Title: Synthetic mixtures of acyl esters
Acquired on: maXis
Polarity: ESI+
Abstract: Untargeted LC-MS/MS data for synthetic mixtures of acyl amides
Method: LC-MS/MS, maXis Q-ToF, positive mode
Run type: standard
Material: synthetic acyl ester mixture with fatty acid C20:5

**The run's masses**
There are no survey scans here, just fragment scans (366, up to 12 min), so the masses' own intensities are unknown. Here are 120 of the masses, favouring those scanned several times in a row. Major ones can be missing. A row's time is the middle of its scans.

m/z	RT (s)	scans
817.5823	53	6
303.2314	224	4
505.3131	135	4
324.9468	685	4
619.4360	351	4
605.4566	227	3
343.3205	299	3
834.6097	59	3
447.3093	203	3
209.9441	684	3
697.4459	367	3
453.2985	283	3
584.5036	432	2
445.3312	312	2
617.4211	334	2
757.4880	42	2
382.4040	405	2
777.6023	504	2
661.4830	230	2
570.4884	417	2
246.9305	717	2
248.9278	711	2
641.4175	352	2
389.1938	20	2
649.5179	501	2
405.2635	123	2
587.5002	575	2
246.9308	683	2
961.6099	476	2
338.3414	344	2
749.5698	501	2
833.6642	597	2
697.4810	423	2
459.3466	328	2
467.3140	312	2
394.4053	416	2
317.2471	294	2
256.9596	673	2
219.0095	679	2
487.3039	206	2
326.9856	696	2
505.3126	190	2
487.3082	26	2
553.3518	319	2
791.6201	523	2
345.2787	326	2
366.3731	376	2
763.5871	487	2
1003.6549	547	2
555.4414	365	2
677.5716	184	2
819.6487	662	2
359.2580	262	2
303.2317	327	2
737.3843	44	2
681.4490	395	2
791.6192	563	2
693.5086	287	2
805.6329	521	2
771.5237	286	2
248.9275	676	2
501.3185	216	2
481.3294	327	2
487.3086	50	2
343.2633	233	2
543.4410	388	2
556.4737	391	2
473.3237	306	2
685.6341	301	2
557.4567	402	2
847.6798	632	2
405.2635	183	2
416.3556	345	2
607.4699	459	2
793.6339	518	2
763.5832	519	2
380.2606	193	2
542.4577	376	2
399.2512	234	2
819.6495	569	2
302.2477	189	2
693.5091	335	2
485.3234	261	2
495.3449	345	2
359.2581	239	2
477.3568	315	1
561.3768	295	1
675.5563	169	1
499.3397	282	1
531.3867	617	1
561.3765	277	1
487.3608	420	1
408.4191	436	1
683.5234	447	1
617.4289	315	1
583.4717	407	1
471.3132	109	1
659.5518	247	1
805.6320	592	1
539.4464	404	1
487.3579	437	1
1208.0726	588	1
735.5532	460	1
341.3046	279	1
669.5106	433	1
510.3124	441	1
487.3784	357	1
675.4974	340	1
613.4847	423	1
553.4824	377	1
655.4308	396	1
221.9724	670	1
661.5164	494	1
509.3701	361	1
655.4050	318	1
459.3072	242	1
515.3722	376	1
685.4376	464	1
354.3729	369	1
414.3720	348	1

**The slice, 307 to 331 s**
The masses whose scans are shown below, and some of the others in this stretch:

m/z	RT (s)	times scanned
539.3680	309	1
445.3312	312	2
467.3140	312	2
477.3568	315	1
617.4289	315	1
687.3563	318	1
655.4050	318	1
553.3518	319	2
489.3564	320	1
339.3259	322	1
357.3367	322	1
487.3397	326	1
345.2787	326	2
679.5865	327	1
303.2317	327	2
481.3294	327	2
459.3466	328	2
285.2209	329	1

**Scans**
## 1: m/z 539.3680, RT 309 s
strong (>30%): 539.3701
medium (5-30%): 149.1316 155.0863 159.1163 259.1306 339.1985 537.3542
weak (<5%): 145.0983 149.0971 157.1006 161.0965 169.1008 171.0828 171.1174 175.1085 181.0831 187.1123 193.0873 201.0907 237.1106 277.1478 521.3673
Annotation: Fragments with one fitting formula: 159.1163 C12H15+, 149.1316 C11H17+.

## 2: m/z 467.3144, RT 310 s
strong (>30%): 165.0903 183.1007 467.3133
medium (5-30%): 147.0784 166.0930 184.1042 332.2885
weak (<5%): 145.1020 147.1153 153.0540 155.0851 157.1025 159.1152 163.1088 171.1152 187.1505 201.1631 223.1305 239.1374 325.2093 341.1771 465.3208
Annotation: Likely CCC=CCC=CCC=CCC=CCC=CCCCC(=O)OC(CCCCC)CC(=O)O or a close isomer (C28H44O4, [M+Na]+). Confidence 0.71. Likely class: Fatty Acyls. Another ion of the same compound would help confirm this.
Peak formulas, by exact mass: 467.3133: precursor; 183.1007: C10H15O3+; 165.0903: C10H13O2+; 155.0851: C12H11+; 147.0784: C8H12NaO+

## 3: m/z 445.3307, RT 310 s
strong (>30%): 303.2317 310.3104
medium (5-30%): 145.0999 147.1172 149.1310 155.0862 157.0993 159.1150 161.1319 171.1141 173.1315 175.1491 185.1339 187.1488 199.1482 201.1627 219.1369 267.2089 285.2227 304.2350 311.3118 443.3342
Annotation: Elutes with scan 2, and the two masses fit one molecule, C28H44O4, as [M+Na]+ there and [M+H]+ here. That would make the ion C28H45O4+.
Peak formulas, by exact mass: 303.2317: C20H31O2+ (C8H14O2 lost); 219.1369: C14H19O2+; 201.1627: C15H21+; 199.1482: C15H19+; 187.1488: C14H19+; 173.1315: C13H17+; 161.1319: C12H17+; 155.0862: C12H11+; 147.1172: C11H15+

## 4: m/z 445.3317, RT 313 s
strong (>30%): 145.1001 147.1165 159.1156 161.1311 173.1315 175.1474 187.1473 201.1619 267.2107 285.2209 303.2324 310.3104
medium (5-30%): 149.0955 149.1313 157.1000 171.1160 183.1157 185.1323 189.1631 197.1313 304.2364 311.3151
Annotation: Appears at about the same time as scan 2, and together they fit one molecule, C28H44O4, as [M+Na]+ there and [M+H]+ here. That would make the ion C28H45O4+.
Peak formulas, by exact mass: 303.2324: C20H31O2+ (C8H14O2 lost); 285.2209: C20H29O+ (C8H16O3 lost); 267.2107: C20H27+ (C8H18O4 lost); 197.1313: C15H17+; 189.1631: C14H21+; 187.1473: C14H19+; 185.1323: C14H17+; 183.1157: C14H15+; 175.1474: C13H19+; 173.1315: C13H17+; 171.1160: C13H15+; 159.1156: C12H15+; 149.1313: C11H17+; 149.0955: C10H13O+; 147.1165: C11H15+

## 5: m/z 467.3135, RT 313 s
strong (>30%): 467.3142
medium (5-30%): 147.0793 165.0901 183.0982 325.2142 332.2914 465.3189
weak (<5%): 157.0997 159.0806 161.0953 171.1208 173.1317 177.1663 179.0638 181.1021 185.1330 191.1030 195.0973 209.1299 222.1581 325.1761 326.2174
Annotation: [M+Na]+ of C28H44O4; a weak lead is CCC=CCC=CCC=CCC=CCC=CCCCC(=O)OC(CCCCC)CC(=O)O or something close to it. Another ion of the same compound would help confirm this. Confidence 0.52.
Peak formulas, by exact mass: 467.3142: precursor; 325.1761: C19H26NaO3+ (C9H18O lost); 191.1030: C10H16NaO2+; 185.1330: C14H17+; 183.0982: C8H16NaO3+; 173.1317: C13H17+; 165.0901: C10H13O2+; 161.0953: C11H13O+; 159.0806: C11H11O+; 147.0793: C10H11O+

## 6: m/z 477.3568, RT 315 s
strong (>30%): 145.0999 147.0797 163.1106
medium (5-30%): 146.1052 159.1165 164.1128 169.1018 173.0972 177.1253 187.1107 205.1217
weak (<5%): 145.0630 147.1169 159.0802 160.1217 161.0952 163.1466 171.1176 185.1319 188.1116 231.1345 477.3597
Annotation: Best ion formula, uncertain: C29H49O5+. Confidence 0.80.
Peak formulas, by exact mass: 477.3597: precursor; 205.1217: C13H17O2+; 187.1107: C13H15O+; 163.1106: C11H15O+; 161.0952: C11H13O+; 159.1165: C12H15+; 147.0797: C10H11O+

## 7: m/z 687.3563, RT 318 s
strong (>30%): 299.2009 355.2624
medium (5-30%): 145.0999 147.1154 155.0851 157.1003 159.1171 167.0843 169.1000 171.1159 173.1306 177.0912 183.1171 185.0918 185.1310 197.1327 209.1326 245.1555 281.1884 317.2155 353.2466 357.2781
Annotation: Fragments with one fitting formula: 171.1159 C13H15+, 159.1171 C12H15+, 155.0851 C12H11+.

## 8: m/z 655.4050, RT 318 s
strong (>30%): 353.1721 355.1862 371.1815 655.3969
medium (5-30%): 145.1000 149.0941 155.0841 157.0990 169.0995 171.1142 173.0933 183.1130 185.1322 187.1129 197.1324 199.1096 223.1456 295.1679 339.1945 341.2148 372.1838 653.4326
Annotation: No annotation.

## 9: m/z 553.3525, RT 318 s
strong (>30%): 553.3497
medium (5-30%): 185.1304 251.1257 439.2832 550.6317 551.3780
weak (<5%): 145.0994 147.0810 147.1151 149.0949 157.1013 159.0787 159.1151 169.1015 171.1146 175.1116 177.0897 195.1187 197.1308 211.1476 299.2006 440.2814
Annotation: Best ion formula, uncertain: C34H49O6+.

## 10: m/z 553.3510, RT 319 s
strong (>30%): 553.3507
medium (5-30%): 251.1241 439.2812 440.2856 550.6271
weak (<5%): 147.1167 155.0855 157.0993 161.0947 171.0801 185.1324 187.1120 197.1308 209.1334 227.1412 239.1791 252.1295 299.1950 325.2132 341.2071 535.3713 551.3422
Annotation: Best ion formula, uncertain: C32H50NaO6+. Confidence 0.53.
Peak formulas, by exact mass: 553.3507: precursor; 439.2812: C26H40NaO4+ (C6H10O2 lost); 341.2071: C20H30NaO3+; 325.2132: C20H30NaO2+; 251.1241: C12H20NaO4+; 239.1791: C18H23+; 227.1412: C14H20NaO+; 187.1120: C13H15O+; 185.1324: C14H17+; 171.0801: C12H11O+; 155.0855: C12H11+; 147.1167: C11H15+

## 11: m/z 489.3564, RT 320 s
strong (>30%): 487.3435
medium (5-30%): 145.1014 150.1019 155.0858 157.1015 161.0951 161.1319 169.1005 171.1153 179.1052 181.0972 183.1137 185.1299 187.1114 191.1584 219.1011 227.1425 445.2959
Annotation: Fragments with one fitting formula: 161.1319 C12H17+, 155.0858 C12H11+, 150.1019 C8H12N3+.

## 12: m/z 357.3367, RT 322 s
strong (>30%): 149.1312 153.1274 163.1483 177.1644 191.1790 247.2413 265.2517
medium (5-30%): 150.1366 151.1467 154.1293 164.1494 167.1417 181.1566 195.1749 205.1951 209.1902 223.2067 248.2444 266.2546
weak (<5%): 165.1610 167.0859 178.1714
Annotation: Composition C22H45O3+; not identified further. Another ion of the same compound would help confirm this. Confidence 0.95.
Peak formulas, by exact mass: 195.1749: C13H23O+; 191.1790: C14H23+; 177.1644: C13H21+; 163.1483: C12H19+; 153.1274: C10H17O+; 149.1312: C11H17+

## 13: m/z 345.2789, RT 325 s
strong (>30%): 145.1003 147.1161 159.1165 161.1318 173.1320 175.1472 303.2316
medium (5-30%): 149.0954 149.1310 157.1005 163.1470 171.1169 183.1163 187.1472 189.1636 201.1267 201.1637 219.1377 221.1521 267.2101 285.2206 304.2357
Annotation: Tentatively the lipid FA 20:5 ester of isopropanol (C23H36O2, [M+H]+). Confidence 0.56.
Peak formulas, by exact mass: 303.2316: C20H31O2+ (C3H6 lost); 285.2206: C20H29O+ (C3H8O lost); 267.2101: C20H27+; 219.1377: C14H19O2+ (C9H18 lost); 201.1637: C15H21+ (C8H16O2 lost); 201.1267: C14H17O+ (C9H20O lost); 189.1636: C14H21+ (C9H16O2 lost); 187.1472: C14H19+ (C9H18O2 lost); 183.1163: C14H15+; 175.1472: C13H19+ (C10H18O2 lost); 173.1320: C13H17+ (C10H20O2 lost); 171.1169: C13H15+ (C10H22O2 lost); 163.1470: C12H19+ (C11H18O2 lost); 161.1318: C12H17+ (C11H20O2 lost); 159.1165: C12H15+ (C11H22O2 lost); 149.0954: C10H13O+ (C13H24O lost); 147.1161: C11H15+ (C12H22O2 lost)

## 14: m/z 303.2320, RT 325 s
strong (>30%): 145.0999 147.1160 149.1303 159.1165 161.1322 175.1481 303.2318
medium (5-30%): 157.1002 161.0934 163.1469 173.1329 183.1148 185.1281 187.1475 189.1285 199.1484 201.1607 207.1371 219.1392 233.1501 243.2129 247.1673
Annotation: Composition C20H31O2+; not identified further. Another ion of the same compound would help confirm this. Confidence 0.96.
Peak formulas, by exact mass: 303.2318: precursor; 207.1371: C13H19O2+ (C7H12 lost); 199.1484: C15H19+ (C5H12O2 lost); 187.1475: C14H19+ (C6H12O2 lost); 175.1481: C13H19+ (C7H12O2 lost); 173.1329: C13H17+ (C7H14O2 lost); 163.1469: C12H19+ (C8H12O2 lost); 161.1322: C12H17+ (C8H14O2 lost); 159.1165: C12H15+ (C8H16O2 lost); 147.1160: C11H15+ (C9H16O2 lost)

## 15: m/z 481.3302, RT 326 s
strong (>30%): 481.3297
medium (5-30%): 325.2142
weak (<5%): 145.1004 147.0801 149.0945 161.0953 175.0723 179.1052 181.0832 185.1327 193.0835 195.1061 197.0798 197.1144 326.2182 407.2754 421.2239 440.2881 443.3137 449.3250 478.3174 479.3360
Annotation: C29H46NaO4+; most likely C29H46O4 as [M+Na]+. No structure assigned. Confidence 0.85. Likely class: Fatty Acyls. Another ion of the same compound would help confirm this.
Peak formulas, by exact mass: 481.3297: precursor; 197.1144: C9H18NaO3+; 197.0798: C10H13O4+; 193.0835: C9H14NaO3+; 185.1327: C14H17+; 181.0832: C8H14NaO3+; 175.0723: C9H12NaO2+; 161.0953: C11H13O+; 147.0801: C10H11O+

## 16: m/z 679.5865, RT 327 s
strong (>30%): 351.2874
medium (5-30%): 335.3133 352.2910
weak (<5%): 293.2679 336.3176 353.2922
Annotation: Composition C40H80NaO6+; not identified further. Confidence 0.93.

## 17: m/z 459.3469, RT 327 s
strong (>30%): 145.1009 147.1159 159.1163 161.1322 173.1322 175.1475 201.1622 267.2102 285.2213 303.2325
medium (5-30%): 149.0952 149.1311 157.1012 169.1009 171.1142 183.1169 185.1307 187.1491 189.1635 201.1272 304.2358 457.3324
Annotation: Appears at about the same time as scan 15, and together they fit one molecule, C29H46O4, as [M+Na]+ there and [M+H]+ here. That would make the ion C29H47O4+.
Peak formulas, by exact mass: 303.2325: C20H31O2+ (C9H16O2 lost); 285.2213: C20H29O+ (C9H18O3 lost); 267.2102: C20H27+ (C9H20O4 lost); 201.1272: C14H17O+; 189.1635: C14H21+; 183.1169: C14H15+; 175.1475: C13H19+; 173.1322: C13H17+; 161.1322: C12H17+; 159.1163: C12H15+; 149.0952: C10H13O+; 147.1159: C11H15+

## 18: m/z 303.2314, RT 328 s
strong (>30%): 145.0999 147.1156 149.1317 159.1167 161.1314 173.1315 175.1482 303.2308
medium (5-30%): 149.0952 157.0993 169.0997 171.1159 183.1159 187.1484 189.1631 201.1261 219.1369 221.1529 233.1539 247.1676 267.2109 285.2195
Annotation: Composition C20H31O2+; not identified further. Confidence 1.00.
Peak formulas, by exact mass: 303.2308: precursor; 285.2195: C20H29O+ (H2O lost); 267.2109: C20H27+ (2 H2O lost); 247.1676: C16H23O2+ (C4H8 lost); 233.1539: C15H21O2+ (C5H10 lost); 221.1529: C14H21O2+ (C6H10 lost); 219.1369: C14H19O2+ (C6H12 lost); 201.1261: C14H17O+ (C6H14O lost); 189.1631: C14H21+ (C6H10O2 lost); 187.1484: C14H19+ (C6H12O2 lost); 175.1482: C13H19+ (C7H12O2 lost); 173.1315: C13H17+ (C7H14O2 lost); 171.1159: C13H15+ (C7H16O2 lost); 161.1314: C12H17+ (C8H14O2 lost); 159.1167: C12H15+ (C8H16O2 lost); 149.1317: C11H17+ (C9H14O2 lost); 149.0952: C10H13O+ (C10H18O lost); 147.1156: C11H15+ (C9H16O2 lost)

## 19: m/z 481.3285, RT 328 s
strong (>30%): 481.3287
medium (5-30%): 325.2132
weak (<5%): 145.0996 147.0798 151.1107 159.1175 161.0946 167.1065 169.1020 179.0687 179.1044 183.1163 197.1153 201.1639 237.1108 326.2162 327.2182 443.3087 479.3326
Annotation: C29H46NaO4+; most likely C29H46O4 as [M+Na]+. No structure assigned. Another ion of the same compound would help confirm this. Confidence 0.87.
Peak formulas, by exact mass: 481.3287: precursor; 325.2132: C20H30NaO2+ (C9H16O2 lost); 237.1108: C13H17O4+; 201.1639: C15H21+; 197.1153: C9H18NaO3+; 183.1163: C14H15+; 179.1044: C9H16NaO2+; 151.1107: C10H15O+; 147.0798: C10H11O+

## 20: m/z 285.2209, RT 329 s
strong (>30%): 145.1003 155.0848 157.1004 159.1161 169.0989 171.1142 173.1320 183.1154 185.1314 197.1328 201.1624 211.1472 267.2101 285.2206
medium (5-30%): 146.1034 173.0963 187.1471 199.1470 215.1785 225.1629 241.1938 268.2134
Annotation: Composition C20H29O+; not identified further. Confidence 1.00.
Peak formulas, by exact mass: 285.2206: precursor; 267.2101: C20H27+ (H2O lost); 241.1938: C18H25+ (C2H4O lost); 225.1629: C17H21+ (C3H8O lost); 215.1785: C16H23+ (C4H6O lost); 211.1472: C16H19+ (C4H10O lost); 199.1470: C15H19+ (C5H10O lost); 197.1328: C15H17+ (C5H12O lost); 187.1471: C14H19+ (C6H10O lost); 185.1314: C14H17+ (C6H12O lost); 173.1320: C13H17+ (C7H12O lost); 173.0963: C12H13O+ (C8H16 lost); 159.1161: C12H15+ (C8H14O lost); 155.0848: C12H11+ (C8H18O lost)

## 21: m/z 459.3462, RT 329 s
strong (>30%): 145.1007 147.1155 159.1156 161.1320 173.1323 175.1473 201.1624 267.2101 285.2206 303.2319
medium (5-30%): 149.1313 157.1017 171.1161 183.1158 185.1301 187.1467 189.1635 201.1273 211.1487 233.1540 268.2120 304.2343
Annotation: Elutes with scan 15, and together they fit one molecule, C29H46O4, as [M+Na]+ there and [M+H]+ here. The ion is then C29H47O4+.
Peak formulas, by exact mass: 303.2319: C20H31O2+ (C9H16O2 lost); 285.2206: C20H29O+ (C9H18O3 lost); 267.2101: C20H27+ (C9H20O4 lost); 233.1540: C15H21O2+; 211.1487: C16H19+; 201.1624: C15H21+; 201.1273: C14H17O+; 189.1635: C14H21+; 183.1158: C14H15+; 175.1473: C13H19+; 173.1323: C13H17+; 171.1161: C13H15+; 161.1320: C12H17+; 159.1156: C12H15+; 149.1313: C11H17+

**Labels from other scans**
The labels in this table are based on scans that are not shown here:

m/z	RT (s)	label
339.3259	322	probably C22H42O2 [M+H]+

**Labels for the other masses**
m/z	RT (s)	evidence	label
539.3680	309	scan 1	no label
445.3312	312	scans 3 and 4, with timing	probably [M+H]+ of the molecule that gives 467.3140 (C28H44O4)
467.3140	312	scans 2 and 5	likely CCC=CCC=CCC=CCC=CCC=CCCCC(=O)OC(CCCCC)CC(=O)O or an isomer, C28H44O4 [M+Na]+
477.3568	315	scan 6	tentatively C29H49O5+
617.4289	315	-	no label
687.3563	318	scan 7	no label
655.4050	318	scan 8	no label
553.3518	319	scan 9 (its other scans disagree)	tentatively C34H49O6+
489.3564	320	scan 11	no label
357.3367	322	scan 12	probably C22H45O3+
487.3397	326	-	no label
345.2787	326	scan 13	tentatively FA 20:5 ester of isopropanol, C23H36O2 [M+H]+
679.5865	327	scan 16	C40H80NaO6+
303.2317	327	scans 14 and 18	probably C20H31O2+
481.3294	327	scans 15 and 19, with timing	probably [M+Na]+ of the molecule that gives 459.3466 (C29H46O4)
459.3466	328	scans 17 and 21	probably C29H46O4 [M+H]+
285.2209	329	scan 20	C20H29O+

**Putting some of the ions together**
- At 312 s, 2 masses probably come from one molecule, likely CCC=CCC=CCC=CCC=CCC=CCCCC(=O)OC(CCCCC)CC(=O)O or an isomer (C28H44O4): 467.3140 [M+Na]+ and 445.3312 [M+H]+.
- At 328 s, 2 masses probably come from one molecule, C29H46O4: 459.3466 [M+H]+ and 481.3294 [M+Na]+.